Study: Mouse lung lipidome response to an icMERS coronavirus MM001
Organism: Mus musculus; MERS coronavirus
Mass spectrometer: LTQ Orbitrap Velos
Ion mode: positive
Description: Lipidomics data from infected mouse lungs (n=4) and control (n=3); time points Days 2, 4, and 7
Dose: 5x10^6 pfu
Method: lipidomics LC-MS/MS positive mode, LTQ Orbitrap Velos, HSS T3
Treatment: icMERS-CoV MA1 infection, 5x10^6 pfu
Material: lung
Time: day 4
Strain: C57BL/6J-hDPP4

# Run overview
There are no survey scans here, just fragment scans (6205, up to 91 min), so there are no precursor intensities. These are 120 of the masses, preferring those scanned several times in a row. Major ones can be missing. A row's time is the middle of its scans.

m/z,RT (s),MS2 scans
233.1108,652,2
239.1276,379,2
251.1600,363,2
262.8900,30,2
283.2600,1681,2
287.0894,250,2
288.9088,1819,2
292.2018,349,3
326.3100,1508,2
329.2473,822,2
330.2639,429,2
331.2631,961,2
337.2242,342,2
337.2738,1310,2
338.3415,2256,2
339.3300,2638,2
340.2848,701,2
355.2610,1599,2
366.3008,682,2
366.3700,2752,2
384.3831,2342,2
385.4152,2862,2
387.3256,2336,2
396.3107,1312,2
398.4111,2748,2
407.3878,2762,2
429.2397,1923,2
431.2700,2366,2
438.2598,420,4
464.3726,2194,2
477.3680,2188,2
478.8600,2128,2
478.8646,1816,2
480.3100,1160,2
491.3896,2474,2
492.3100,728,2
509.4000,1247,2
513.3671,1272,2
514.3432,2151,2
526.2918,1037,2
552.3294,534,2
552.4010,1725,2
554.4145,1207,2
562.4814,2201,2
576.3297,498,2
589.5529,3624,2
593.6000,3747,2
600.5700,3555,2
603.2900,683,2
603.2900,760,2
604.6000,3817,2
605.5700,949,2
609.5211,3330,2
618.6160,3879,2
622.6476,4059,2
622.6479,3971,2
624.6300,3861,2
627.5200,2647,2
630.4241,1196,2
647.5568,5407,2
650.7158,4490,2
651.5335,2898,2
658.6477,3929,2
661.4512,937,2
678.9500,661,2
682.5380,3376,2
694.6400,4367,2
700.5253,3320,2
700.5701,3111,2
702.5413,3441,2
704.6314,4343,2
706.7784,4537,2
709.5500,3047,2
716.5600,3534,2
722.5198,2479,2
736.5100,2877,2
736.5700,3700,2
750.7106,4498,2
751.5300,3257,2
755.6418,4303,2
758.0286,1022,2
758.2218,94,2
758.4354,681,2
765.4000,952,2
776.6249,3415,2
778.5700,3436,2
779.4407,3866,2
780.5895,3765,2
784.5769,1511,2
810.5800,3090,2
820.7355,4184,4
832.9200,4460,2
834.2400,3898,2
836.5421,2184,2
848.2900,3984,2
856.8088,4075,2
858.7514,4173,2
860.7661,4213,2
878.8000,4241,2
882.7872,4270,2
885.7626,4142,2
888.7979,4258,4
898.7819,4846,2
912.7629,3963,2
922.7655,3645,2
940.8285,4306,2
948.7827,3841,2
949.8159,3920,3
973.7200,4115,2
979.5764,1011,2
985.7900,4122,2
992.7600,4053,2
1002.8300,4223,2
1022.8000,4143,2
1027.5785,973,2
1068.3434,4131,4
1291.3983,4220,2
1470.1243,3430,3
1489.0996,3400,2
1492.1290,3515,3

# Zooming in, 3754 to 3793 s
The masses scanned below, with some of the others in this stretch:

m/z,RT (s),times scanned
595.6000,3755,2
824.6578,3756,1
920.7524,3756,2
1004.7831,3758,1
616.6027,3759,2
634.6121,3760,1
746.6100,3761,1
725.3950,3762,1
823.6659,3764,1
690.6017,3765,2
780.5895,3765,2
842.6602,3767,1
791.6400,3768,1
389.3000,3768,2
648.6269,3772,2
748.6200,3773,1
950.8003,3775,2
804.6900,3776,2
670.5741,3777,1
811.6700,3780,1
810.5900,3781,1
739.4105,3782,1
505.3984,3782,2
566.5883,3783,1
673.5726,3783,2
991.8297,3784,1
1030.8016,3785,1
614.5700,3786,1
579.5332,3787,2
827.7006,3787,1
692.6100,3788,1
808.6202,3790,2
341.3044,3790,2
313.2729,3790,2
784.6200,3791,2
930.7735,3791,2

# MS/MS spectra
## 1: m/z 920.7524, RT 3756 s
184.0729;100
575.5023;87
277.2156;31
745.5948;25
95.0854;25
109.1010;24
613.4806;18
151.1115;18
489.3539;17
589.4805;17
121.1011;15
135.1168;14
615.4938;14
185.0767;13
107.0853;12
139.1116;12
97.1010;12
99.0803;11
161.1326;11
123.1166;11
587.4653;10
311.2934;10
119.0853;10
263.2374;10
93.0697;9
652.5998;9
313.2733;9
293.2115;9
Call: Low-mass fragments fit 161.1326 C12H17+, 135.1168 C10H15+, 123.1166 C9H15+, 121.1011 C9H13+, 119.0853 C9H11+, 109.1010 C8H13+, 107.0853 C8H11+, 97.1010 C7H13+, 95.0854 C7H11+, 93.0697 C7H9+.

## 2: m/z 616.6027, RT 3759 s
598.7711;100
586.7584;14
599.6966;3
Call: The ion is C41H78NO2+. This scan alone may not settle the call.

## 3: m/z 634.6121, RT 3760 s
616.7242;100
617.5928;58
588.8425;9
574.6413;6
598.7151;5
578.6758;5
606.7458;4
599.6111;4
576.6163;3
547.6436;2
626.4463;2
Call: The ion is C41H80NO3+. This scan alone may not settle the call.

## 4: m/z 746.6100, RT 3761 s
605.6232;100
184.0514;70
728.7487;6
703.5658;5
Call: Formula candidates: C42H85NO7P+, score 0.14.

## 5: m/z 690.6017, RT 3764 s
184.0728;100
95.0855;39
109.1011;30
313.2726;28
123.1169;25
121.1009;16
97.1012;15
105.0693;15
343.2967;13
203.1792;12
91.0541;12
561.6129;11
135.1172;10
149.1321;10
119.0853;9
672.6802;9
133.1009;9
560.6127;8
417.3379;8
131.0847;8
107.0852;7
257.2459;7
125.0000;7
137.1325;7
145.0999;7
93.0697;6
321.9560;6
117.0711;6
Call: Low-mass fragments fit 149.1321 C11H17+, 137.1325 C10H17+, 135.1172 C10H15+, 133.1009 C10H13+, 123.1169 C9H15+, 121.1009 C9H13+, 119.0853 C9H11+, 109.1011 C8H13+, 107.0852 C8H11+, 97.1012 C7H13+, 95.0855 C7H11+, 93.0697 C7H9+, 91.0541 C7H7+.

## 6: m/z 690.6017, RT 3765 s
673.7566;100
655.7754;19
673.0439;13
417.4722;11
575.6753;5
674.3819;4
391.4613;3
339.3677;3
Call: The ion is C43H80NO5+. This scan alone may not settle the call. Some main peaks are unassigned, so the spectrum may be mixed.

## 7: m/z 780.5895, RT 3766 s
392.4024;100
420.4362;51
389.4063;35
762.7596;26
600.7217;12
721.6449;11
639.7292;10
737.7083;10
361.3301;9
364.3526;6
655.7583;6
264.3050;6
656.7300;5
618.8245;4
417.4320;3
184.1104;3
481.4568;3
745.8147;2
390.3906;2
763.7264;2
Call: Tentative composition C45H83NO7P+.

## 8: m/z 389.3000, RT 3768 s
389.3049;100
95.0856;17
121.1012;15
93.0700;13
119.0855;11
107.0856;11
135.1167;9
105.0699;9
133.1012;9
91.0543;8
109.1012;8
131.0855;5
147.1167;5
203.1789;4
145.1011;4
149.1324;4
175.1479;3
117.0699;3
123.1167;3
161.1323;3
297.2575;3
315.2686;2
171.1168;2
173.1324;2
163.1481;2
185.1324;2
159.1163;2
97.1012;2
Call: Tentative composition C25H41O3+.
Fragment ions:
  389.3049 precursor
  315.2686 C22H35O+ (loss of C3H6O2)
  297.2575 C22H33+ (loss of C3H8O3)
  203.1789 C15H23+ (loss of C10H18O3)
  185.1324 C14H17+
  175.1479 C13H19+
  173.1324 C13H17+
  171.1168 C13H15+
  163.1481 C12H19+
  161.1323 C12H17+
  159.1163 C12H15+
  149.1324 C11H17+
  147.1167 C11H15+
  145.1011 C11H13+
  135.1167 C10H15+
  133.1012 C10H13+
  131.0855 C10H11+
  123.1167 C9H15+
  121.1012 C9H13+
  119.0855 C9H11+
  117.0699 C9H9+
  109.1012 C8H13+
  107.0856 C8H11+
  105.0699 C8H9+
  97.1012 C7H13+
  95.0856 C7H11+
  93.0700 C7H9+
  91.0543 C7H7+

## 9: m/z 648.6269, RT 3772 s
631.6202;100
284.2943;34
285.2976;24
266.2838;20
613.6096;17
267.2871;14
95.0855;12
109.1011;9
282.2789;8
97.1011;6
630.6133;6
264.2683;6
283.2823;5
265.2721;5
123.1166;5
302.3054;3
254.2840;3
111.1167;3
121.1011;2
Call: Ion C42H82NO3+, likely [M+H]+ of C42H81NO3; structure open.

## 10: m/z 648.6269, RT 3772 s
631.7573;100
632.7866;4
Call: Tentative composition C42H82NO3+. This scan alone may not settle the call. Some main peaks are unassigned, so the spectrum may be mixed.

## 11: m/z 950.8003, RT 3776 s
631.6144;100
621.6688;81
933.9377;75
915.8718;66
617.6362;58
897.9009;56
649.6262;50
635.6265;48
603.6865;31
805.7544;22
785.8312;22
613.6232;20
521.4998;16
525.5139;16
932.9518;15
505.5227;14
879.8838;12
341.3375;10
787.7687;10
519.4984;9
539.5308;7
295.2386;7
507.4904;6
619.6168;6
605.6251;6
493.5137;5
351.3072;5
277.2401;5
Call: The ion is C57H108NO9+. This scan alone may not settle the call.

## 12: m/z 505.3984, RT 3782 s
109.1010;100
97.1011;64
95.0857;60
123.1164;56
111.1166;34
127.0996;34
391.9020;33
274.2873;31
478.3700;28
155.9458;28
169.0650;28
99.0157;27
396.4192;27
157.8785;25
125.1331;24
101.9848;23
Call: Low-mass fragments fit 125.1331 C9H17+, 123.1164 C9H15+, 111.1166 C8H15+, 109.1010 C8H13+, 97.1011 C7H13+, 95.0857 C7H11+.

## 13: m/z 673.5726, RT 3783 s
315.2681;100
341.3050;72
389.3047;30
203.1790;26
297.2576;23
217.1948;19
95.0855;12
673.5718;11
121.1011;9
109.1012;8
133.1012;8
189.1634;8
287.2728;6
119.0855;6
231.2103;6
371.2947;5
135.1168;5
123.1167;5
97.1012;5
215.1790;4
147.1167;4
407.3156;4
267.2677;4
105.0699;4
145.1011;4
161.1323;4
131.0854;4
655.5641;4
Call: Ion C43H77O5+, likely [M+H]+ of C43H76O5; structure open. Likely class: Glycerolipids. This scan alone may not settle the call.
Fragment ions:
  673.5718 precursor
  407.3156 C25H43O4+
  389.3047 C25H41O3+
  371.2947 C25H39O2+
  341.3050 C21H41O3+
  315.2681 C22H35O+
  297.2576 C22H33+
  287.2728 C21H35+
  231.2103 C17H27+
  217.1948 C16H25+
  215.1790 C16H23+
  203.1790 C15H23+
  189.1634 C14H21+
  147.1167 C11H15+
  135.1168 C10H15+
  133.1012 C10H13+
  123.1167 C9H15+
  121.1011 C9H13+
  119.0855 C9H11+
  109.1012 C8H13+
  97.1012 C7H13+
  95.0855 C7H11+

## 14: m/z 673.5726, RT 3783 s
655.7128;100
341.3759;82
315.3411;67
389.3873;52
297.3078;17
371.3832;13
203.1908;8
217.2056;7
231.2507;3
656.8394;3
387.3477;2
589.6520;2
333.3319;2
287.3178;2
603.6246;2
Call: The ion is C43H77O5+. This scan alone may not settle the call. Some main peaks are unassigned, so the spectrum may be mixed.

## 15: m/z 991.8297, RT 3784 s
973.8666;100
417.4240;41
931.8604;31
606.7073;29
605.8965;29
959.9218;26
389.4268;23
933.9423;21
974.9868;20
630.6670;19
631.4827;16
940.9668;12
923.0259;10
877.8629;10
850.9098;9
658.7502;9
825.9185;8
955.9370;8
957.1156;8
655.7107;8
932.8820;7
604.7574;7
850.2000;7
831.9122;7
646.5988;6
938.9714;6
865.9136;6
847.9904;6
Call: Tentative composition C59H111N2O9+. This ion alone may not settle the call.

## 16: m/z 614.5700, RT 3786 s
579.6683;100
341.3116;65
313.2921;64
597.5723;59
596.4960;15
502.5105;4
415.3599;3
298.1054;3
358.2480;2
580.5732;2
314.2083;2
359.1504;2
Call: Tentative composition C37H76NO5+.

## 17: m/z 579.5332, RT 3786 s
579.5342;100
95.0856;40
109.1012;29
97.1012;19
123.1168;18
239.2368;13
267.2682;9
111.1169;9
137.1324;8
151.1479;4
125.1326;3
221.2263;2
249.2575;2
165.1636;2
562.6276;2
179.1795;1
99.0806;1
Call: Tentative composition C37H71O4+.
Fragment ions:
  579.5342 precursor
  267.2682 C18H35O+
  249.2575 C18H33+
  239.2368 C16H31O+
  221.2263 C16H29+
  165.1636 C12H21+
  151.1479 C11H19+
  137.1324 C10H17+
  125.1326 C9H17+
  123.1168 C9H15+
  111.1169 C8H15+
  109.1012 C8H13+
  97.1012 C7H13+
  95.0856 C7H11+

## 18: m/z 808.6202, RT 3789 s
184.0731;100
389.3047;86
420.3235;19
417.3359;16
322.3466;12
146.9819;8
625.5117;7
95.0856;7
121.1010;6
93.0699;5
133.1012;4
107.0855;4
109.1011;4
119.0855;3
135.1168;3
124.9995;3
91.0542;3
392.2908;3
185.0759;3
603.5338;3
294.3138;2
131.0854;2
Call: Low-mass fragments fit 121.1010 C9H13+, 95.0856 C7H11+.

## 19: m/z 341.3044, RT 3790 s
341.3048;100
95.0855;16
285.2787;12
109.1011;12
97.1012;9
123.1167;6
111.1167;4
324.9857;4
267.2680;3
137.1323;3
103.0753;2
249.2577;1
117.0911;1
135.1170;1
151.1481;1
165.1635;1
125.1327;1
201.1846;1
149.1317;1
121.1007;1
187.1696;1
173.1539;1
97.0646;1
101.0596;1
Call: Likely the lipid MG 18:0 (C21H42O4, [M+H-H2O]+).
Fragment ions:
  341.3048 precursor
  285.2787 C18H37O2+ (loss of C3H4O)
  267.2680 C18H35O+ (loss of C3H6O2)
  249.2577 C18H33+ (loss of C3H8O3)
  201.1846 C12H25O2+ (loss of C9H16O)
  165.1635 C12H21+ (loss of C9H20O3)
  151.1481 C11H19+ (loss of C10H22O3)
  149.1317 C11H17+
  137.1323 C10H17+
  135.1170 C10H15+
  125.1327 C9H17+
  123.1167 C9H15+
  121.1007 C9H13+
  117.0911 C6H13O2+
  111.1167 C8H15+
  109.1011 C8H13+
  103.0753 C5H11O2+
  97.1012 C7H13+
  95.0855 C7H11+

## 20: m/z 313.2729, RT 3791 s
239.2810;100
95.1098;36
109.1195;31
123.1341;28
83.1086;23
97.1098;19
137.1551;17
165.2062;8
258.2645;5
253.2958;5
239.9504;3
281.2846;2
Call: The ion is C19H37O3+. This scan alone may not settle the call.

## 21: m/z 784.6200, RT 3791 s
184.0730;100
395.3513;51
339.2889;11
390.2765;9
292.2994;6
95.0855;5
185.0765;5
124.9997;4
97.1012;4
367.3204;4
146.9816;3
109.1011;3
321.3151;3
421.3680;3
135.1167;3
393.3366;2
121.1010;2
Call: Likely the lipid PE O-40:3 (C45H86NO7P, [M+H]+).
Fragment ions:
  395.3513 C25H47O3+
  339.2889 C21H39O3+
  292.2994 C20H38N+
  184.0730 C5H15NO4P+
  95.0855 C7H11+

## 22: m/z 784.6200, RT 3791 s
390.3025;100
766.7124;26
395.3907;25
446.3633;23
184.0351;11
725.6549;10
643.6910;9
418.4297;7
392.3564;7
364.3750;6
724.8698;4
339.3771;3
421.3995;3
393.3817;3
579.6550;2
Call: A weak lead: PE O-40:3, C45H86NO7P, [M+H]+. This scan alone may not settle the call.
Fragment ions:
  446.3633 C28H48NO3+
  395.3907 C26H51O2+
  390.3025 C24H40NO3+

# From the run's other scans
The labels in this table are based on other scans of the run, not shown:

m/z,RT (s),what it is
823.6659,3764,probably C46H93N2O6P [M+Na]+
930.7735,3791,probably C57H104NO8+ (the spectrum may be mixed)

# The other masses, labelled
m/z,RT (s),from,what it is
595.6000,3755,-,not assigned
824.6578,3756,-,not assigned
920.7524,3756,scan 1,not assigned
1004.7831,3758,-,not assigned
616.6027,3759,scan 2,probably C41H78NO2+
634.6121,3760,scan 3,probably C41H80NO3+
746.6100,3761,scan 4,not assigned
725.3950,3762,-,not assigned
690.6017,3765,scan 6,probably C43H80NO5+ (the spectrum may be mixed)
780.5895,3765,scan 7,tentatively C45H83NO7P+
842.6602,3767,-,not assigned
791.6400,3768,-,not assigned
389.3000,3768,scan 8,tentatively C25H41O3+
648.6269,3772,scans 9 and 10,probably C42H81NO3 [M+H]+
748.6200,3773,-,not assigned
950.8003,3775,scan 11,probably C57H108NO9+
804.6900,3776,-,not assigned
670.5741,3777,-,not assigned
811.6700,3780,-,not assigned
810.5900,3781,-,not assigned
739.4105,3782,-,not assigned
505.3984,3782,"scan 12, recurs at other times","not assigned (perhaps background, or a peak's tail)"
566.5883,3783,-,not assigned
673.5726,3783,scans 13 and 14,probably C43H76O5 [M+H]+
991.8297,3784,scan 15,tentatively C59H111N2O9+
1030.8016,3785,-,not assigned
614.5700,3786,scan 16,tentatively C37H76NO5+
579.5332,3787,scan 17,tentatively C37H71O4+
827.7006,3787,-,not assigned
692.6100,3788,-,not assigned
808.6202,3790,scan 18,not assigned
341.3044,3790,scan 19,"likely MG 18:0, C21H42O4 [M+H-H2O]+"
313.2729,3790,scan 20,probably C19H37O3+
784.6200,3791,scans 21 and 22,"likely PE O-40:3, C45H86NO7P [M+H]+"